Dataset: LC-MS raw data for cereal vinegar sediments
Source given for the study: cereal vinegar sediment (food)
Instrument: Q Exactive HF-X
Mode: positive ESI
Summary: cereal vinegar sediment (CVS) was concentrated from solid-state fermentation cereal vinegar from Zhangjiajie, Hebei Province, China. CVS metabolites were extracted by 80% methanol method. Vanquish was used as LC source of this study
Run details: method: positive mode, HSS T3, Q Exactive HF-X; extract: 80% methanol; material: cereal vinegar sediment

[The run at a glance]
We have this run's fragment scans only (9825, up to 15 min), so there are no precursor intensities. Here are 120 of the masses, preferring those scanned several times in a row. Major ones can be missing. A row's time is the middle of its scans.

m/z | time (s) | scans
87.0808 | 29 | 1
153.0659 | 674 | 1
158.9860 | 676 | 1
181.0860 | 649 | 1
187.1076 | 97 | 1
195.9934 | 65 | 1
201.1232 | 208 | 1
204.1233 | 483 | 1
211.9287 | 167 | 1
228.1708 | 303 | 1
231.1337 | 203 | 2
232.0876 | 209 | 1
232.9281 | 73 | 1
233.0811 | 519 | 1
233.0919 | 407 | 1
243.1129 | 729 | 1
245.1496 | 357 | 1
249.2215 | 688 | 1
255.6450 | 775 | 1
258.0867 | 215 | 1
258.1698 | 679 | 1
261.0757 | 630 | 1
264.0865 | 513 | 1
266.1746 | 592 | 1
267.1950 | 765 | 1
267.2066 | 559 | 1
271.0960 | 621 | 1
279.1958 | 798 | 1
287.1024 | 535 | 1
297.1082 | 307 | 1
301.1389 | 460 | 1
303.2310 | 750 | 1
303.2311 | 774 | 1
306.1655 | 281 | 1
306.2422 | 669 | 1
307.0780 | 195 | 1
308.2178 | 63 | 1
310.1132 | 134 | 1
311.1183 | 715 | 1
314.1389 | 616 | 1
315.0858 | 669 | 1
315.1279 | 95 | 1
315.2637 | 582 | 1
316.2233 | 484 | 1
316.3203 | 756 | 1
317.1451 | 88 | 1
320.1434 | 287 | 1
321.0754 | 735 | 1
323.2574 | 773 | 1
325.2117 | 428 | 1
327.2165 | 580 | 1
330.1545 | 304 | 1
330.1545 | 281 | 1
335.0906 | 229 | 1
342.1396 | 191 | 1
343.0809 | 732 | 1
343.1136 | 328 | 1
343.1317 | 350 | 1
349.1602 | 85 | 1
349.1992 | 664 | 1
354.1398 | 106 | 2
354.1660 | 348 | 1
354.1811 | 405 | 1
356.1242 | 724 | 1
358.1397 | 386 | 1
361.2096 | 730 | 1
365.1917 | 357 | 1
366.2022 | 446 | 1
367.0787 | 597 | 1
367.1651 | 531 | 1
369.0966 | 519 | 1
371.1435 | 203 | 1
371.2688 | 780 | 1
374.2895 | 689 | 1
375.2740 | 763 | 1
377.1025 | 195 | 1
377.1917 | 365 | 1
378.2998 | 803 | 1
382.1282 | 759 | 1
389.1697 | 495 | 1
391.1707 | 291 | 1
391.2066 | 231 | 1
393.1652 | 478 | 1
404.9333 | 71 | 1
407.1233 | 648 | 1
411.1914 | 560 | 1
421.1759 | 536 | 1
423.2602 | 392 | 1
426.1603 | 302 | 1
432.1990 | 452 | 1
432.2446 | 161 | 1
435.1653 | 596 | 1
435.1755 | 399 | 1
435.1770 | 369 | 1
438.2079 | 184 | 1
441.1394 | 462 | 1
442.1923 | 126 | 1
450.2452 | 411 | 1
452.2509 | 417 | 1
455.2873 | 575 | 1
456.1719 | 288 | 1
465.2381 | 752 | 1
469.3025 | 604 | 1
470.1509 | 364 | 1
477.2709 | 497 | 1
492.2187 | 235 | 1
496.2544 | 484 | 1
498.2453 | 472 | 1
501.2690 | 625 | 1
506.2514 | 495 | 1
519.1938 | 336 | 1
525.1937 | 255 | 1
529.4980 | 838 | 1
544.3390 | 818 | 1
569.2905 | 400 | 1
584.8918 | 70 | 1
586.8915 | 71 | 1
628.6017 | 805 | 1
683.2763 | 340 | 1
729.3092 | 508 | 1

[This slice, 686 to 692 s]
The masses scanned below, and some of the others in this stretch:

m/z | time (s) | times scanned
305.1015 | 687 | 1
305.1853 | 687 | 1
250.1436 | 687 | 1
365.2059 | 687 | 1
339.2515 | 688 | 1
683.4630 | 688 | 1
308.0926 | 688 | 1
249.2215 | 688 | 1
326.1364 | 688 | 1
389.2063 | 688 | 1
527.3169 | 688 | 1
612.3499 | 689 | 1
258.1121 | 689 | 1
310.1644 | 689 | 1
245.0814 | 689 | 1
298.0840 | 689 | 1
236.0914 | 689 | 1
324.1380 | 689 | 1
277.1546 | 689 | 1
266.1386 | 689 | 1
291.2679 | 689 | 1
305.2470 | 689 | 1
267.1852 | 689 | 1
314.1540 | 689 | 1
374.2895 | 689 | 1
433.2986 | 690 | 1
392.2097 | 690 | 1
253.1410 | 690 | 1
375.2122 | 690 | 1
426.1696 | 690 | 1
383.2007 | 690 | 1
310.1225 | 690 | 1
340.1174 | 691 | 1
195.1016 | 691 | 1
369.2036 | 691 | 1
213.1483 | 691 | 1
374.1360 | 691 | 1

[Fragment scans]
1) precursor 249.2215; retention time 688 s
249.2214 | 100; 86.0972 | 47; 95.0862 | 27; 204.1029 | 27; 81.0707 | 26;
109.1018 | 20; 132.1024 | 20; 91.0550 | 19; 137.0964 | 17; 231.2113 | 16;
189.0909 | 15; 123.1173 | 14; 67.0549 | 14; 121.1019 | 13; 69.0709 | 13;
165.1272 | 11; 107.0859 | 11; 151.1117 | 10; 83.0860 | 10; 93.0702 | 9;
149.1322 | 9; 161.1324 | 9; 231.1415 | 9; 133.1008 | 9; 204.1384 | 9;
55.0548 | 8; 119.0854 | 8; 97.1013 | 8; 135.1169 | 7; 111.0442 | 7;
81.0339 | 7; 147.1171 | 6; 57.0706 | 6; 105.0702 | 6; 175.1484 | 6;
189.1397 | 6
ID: Neutral losses: H2O to 231.2113. Small ions: 147.1171 C11H15+, 137.0964 C9H13O+, 135.1169 C10H15+, 123.1173 C9H15+, 121.1019 C9H13+, 109.1018 C8H13+, 107.0859 C8H11+, 105.0702 C8H9+, 97.1013 C7H13+, 95.0862 C7H11+, 93.0702 C7H9+, 91.0550 C7H7+, 83.0860 C6H11+, 81.0707 C6H9+, 81.0339 C5H5O+, 67.0549 C5H7+, 57.0706 C4H9+, 55.0548 C4H7+. Formula: undetermined. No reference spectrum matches.

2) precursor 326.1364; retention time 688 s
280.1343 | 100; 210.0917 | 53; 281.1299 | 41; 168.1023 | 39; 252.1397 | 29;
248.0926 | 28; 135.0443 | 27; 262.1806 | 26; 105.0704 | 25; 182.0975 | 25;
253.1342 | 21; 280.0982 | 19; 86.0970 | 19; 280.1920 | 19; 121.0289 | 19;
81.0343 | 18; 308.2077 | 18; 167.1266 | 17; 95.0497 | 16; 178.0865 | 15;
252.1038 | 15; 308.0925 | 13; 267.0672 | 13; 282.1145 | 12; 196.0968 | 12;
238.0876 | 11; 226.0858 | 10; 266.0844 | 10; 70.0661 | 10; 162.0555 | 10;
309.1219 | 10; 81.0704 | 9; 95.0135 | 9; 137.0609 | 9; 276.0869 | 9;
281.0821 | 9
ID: Small ions: 137.0609 C8H9O2+, 105.0704 C8H9+, 95.0497 C6H7O+, 95.0135 C5H3O2+, 86.0970 C5H12N+, 81.0704 C6H9+, 81.0343 C5H5O+, 70.0661 C4H8N+. Formula: undetermined. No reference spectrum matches.

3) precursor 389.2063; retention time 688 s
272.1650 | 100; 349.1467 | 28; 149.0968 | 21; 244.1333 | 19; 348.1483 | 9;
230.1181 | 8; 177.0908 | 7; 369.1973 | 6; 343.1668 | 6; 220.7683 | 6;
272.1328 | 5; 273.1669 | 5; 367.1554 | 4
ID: Small ions: 149.0968 C10H13O+. Formula candidates: C21H29N2O5+, score 0.09. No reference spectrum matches.

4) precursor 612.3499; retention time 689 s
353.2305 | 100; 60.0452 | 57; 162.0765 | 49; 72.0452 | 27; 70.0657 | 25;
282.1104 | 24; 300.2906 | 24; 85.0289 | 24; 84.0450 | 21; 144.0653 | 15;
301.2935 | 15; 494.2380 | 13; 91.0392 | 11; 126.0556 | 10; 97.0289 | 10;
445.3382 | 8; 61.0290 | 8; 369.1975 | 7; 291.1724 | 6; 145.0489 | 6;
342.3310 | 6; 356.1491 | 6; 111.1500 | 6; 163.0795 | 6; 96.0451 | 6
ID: Small ions: 126.0556 C6H8NO2+, 97.0289 C5H5O2+, 96.0451 C5H6NO+, 91.0392 C3H7O3+, 85.0289 C4H5O2+, 84.0450 C4H6NO+, 72.0452 C3H6NO+, 70.0657 C4H8N+, 61.0290 C2H5O2+, 60.0452 C2H6NO+. Formula: undetermined. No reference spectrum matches.

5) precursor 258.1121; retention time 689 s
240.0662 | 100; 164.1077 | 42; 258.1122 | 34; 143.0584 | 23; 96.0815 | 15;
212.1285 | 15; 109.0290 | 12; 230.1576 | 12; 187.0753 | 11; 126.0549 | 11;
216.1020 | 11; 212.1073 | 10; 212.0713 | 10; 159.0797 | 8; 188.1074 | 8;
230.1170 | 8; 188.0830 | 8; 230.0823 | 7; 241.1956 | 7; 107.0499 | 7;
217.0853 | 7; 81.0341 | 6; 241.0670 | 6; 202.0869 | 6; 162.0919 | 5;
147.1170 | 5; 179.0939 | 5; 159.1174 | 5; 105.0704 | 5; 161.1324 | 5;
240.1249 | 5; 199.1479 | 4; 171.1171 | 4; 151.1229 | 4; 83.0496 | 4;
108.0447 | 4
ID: Best ion formula, uncertain: C15H16NO3+.

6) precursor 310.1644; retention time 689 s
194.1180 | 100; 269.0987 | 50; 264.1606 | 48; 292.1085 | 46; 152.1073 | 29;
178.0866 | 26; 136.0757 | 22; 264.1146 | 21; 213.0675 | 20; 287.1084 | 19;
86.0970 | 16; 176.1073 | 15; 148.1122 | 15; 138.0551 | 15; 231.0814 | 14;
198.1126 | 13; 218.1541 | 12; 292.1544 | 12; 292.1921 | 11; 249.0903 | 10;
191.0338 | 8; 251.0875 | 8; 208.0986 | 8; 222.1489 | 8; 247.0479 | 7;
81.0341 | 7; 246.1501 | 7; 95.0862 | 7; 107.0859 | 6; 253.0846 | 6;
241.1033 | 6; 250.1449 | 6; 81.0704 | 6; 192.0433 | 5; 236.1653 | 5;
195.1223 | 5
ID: Best ion formula, uncertain: C16H24NO5+. Estimated probability 0.84.
Peak formulas, by exact mass: 81.0341 C5H5O+; 81.0704 C6H9+; 86.0970 C5H12N+; 95.0862 C7H11+; 107.0859 C8H11+; 136.0757 C8H10NO+; 138.0551 C7H8NO2+; 148.1122 C10H14N+; 152.1073 C9H14NO+; 176.1073 C11H14NO+; 178.0866 C10H12NO2+; 194.1180 C11H16NO2+; 198.1126 C10H16NO3+; 208.0986 C11H14NO3+; 218.1541 C14H20NO+ loss of C2H4O4; 222.1489 C13H20NO2+ loss of C3H4O3; 236.1653 C14H22NO2+ loss of C2H2O3; 246.1501 C15H20NO2+ loss of CH2O2 + H2O; 250.1449 C14H20NO3+ loss of C2H4O2; 264.1606 C15H22NO3+ loss of CH2O2

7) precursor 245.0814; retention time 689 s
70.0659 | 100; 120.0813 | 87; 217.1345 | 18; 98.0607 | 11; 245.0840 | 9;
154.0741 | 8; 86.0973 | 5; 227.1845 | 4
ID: Small ions: 98.0607 C5H8NO+, 86.0973 C5H12N+, 70.0659 C4H8N+. Formula: undetermined. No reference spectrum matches.

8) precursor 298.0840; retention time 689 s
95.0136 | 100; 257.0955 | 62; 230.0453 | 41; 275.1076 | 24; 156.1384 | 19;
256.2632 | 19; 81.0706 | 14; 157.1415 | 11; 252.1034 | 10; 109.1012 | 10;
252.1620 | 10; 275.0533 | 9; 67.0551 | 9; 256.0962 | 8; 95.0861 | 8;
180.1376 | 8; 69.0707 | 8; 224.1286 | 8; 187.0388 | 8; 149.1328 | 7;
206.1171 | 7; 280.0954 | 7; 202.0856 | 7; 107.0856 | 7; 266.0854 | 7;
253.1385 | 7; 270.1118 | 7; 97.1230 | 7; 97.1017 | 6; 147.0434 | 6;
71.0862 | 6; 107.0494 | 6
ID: Small ions: 149.1328 C11H17+, 109.1012 C8H13+, 107.0856 C8H11+, 107.0494 C7H7O+, 97.1017 C7H13+, 95.0861 C7H11+, 95.0136 C5H3O2+, 81.0706 C6H9+, 71.0862 C5H11+, 69.0707 C5H9+, 67.0551 C5H7+. Formula: undetermined. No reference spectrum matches.

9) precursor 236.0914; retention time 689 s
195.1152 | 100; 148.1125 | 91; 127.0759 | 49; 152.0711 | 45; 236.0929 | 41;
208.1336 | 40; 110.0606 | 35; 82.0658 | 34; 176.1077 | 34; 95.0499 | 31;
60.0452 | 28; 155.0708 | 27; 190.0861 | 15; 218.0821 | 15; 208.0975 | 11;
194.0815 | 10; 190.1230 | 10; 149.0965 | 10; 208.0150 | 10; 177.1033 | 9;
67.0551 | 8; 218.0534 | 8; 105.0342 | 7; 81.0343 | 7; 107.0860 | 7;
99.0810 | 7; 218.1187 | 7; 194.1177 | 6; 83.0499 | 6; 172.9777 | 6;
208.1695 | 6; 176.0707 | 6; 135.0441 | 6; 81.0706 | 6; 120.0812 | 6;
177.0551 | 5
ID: Best ion formula, uncertain: C12H14NO4+. Estimated probability 0.82.
Peak formulas, by exact mass: 60.0452 C2H6NO+; 67.0551 C5H7+; 81.0343 C5H5O+; 81.0706 C6H9+; 82.0658 C5H8N+; 83.0499 C5H7O+; 95.0499 C6H7O+; 99.0810 C6H11O+; 105.0342 C7H5O+; 107.0860 C8H11+; 110.0606 C6H8NO+; 120.0812 C8H10N+; 127.0759 C7H11O2+; 135.0441 C8H7O2+; 148.1125 C10H14N+ loss of C2O4; 149.0965 C10H13O+ loss of C2HNO3; 152.0711 C8H10NO2+ loss of C4H4O2; 155.0708 C8H11O3+ loss of C4H3NO; 176.0707 C10H10NO2+ loss of C2H4O2; 177.0551 C10H9O3+ loss of C2H5NO; 194.0815 C10H12NO3+ loss of C2H2O; 208.0975 C11H14NO3+ loss of CO; 218.0821 C12H12NO3+ loss of H2O; 236.0929 precursor

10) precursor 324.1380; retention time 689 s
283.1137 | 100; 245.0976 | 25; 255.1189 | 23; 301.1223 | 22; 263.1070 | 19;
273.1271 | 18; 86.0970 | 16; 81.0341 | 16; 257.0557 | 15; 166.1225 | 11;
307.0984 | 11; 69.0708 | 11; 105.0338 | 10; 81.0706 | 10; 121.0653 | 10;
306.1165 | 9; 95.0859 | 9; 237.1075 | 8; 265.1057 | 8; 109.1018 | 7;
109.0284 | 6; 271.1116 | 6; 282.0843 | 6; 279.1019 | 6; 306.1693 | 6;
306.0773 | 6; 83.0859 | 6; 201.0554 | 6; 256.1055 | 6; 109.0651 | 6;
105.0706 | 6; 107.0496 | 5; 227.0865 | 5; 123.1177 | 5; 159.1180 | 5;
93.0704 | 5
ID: Small ions: 159.1180 C12H15+, 123.1177 C9H15+, 121.0653 C8H9O+, 109.1018 C8H13+, 109.0651 C7H9O+, 107.0496 C7H7O+, 105.0706 C8H9+, 95.0859 C7H11+, 86.0970 C5H12N+, 83.0859 C6H11+, 81.0706 C6H9+, 81.0341 C5H5O+, 69.0708 C5H9+. Formula candidates: C23H18NO+, score 0.50. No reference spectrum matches.

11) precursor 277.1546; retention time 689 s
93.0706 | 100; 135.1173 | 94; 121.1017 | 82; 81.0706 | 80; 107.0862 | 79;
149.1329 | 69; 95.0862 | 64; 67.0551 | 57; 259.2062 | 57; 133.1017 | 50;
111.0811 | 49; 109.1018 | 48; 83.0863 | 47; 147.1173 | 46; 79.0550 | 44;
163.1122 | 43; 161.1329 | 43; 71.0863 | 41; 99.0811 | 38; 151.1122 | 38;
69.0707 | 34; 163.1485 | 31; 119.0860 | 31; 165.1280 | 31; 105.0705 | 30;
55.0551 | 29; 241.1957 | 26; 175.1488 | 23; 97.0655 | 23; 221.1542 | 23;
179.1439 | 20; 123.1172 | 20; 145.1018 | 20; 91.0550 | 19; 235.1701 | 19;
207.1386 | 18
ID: Best ion formula, uncertain: C15H21N2O3+. Estimated probability 0.56.
Peak formulas, by exact mass: 55.0551 C4H7+; 67.0551 C5H7+; 69.0707 C5H9+; 71.0863 C5H11+; 79.0550 C6H7+; 81.0706 C6H9+; 83.0863 C6H11+; 91.0550 C7H7+; 93.0706 C7H9+; 95.0862 C7H11+; 97.0655 C6H9O+; 99.0811 C6H11O+; 105.0705 C8H9+; 107.0862 C8H11+; 109.1018 C8H13+; 111.0811 C7H11O+; 119.0860 C9H11+; 121.1017 C9H13+; 123.1172 C9H15+; 133.1017 C10H13+; 135.1173 C10H15+; 145.1018 C11H13+; 147.1173 C11H15+; 149.1329 C11H17+; 151.1122 C10H15O+; 161.1329 C12H17+; 163.1122 C11H15O+; 163.1485 C12H19+; 165.1280 C11H17O+; 175.1488 C13H19+; 179.1439 C12H19O+ loss of C3H2N2O2; 207.1386 C13H19O2+ loss of C2H2N2O; 221.1542 C14H21O2+ loss of CN2O

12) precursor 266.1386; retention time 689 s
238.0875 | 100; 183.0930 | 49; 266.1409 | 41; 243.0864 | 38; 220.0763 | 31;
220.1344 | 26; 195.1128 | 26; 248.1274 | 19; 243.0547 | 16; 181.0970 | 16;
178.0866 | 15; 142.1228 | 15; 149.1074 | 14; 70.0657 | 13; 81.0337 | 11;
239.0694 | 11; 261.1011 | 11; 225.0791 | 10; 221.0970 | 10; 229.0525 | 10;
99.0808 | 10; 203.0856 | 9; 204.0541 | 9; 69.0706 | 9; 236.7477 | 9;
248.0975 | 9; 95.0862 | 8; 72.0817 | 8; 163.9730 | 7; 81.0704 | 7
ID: Best ion formula, uncertain: C14H20NO4+. Much of the strong signal is not assigned to this ion.

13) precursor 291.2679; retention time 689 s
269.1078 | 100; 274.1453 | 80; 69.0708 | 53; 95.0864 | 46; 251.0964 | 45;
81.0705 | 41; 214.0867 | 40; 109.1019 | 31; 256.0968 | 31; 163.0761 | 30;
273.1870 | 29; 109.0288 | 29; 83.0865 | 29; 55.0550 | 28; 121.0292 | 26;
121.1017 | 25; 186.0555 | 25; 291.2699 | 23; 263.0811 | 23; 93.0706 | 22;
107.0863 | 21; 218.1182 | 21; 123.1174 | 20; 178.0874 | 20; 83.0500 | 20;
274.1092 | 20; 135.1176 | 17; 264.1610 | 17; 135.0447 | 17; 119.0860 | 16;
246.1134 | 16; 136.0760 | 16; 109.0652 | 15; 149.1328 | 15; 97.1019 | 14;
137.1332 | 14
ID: C20H35O+; most likely C20H34O as [M+H]+. No structure assigned. Much of the strong signal is not assigned to this ion.

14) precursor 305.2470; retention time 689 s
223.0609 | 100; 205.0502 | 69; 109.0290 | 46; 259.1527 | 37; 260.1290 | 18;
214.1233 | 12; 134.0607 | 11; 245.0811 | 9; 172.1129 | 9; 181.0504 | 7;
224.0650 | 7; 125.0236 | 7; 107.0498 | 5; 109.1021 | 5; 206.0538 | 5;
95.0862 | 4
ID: Small ions: 109.0290 C6H5O2+. Formula: undetermined. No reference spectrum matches.

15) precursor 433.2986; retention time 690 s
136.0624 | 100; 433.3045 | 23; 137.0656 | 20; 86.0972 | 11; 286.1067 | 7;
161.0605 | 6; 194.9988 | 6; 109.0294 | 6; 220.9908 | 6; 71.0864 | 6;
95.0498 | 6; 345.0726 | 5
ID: Small ions: 136.0624 C5H6N5+, 109.0294 C6H5O2+, 95.0498 C6H7O+, 86.0972 C5H12N+, 71.0864 C5H11+. Formula: undetermined. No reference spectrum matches.

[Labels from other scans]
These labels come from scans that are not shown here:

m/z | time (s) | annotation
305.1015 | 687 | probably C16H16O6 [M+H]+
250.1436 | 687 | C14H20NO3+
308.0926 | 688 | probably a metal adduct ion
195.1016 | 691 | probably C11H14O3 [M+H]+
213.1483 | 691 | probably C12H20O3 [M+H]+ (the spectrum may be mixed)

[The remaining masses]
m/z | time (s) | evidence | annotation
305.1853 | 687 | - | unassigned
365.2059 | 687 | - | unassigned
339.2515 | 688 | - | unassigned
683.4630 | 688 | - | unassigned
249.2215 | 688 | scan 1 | unassigned
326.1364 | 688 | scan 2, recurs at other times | unassigned (perhaps background, or a peak's tail)
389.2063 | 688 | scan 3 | unassigned
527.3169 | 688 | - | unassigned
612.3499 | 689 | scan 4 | unassigned
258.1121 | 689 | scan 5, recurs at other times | tentatively C15H16NO3+ (perhaps background, or a peak's tail)
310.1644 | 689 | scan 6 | tentatively C16H24NO5+
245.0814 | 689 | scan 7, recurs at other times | unassigned (perhaps background, or a peak's tail)
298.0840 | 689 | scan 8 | unassigned
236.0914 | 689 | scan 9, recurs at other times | tentatively C12H14NO4+ (perhaps background, or a peak's tail)
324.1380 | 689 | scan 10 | unassigned
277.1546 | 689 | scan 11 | tentatively C15H21N2O3+
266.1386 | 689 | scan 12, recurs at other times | tentatively C14H20NO4+ (the spectrum may be mixed) (perhaps background, or a peak's tail)
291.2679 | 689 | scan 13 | probably C20H34O [M+H]+ (the spectrum may be mixed)
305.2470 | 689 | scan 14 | unassigned
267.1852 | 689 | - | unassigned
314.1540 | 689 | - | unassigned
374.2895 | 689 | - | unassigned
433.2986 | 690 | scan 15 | unassigned
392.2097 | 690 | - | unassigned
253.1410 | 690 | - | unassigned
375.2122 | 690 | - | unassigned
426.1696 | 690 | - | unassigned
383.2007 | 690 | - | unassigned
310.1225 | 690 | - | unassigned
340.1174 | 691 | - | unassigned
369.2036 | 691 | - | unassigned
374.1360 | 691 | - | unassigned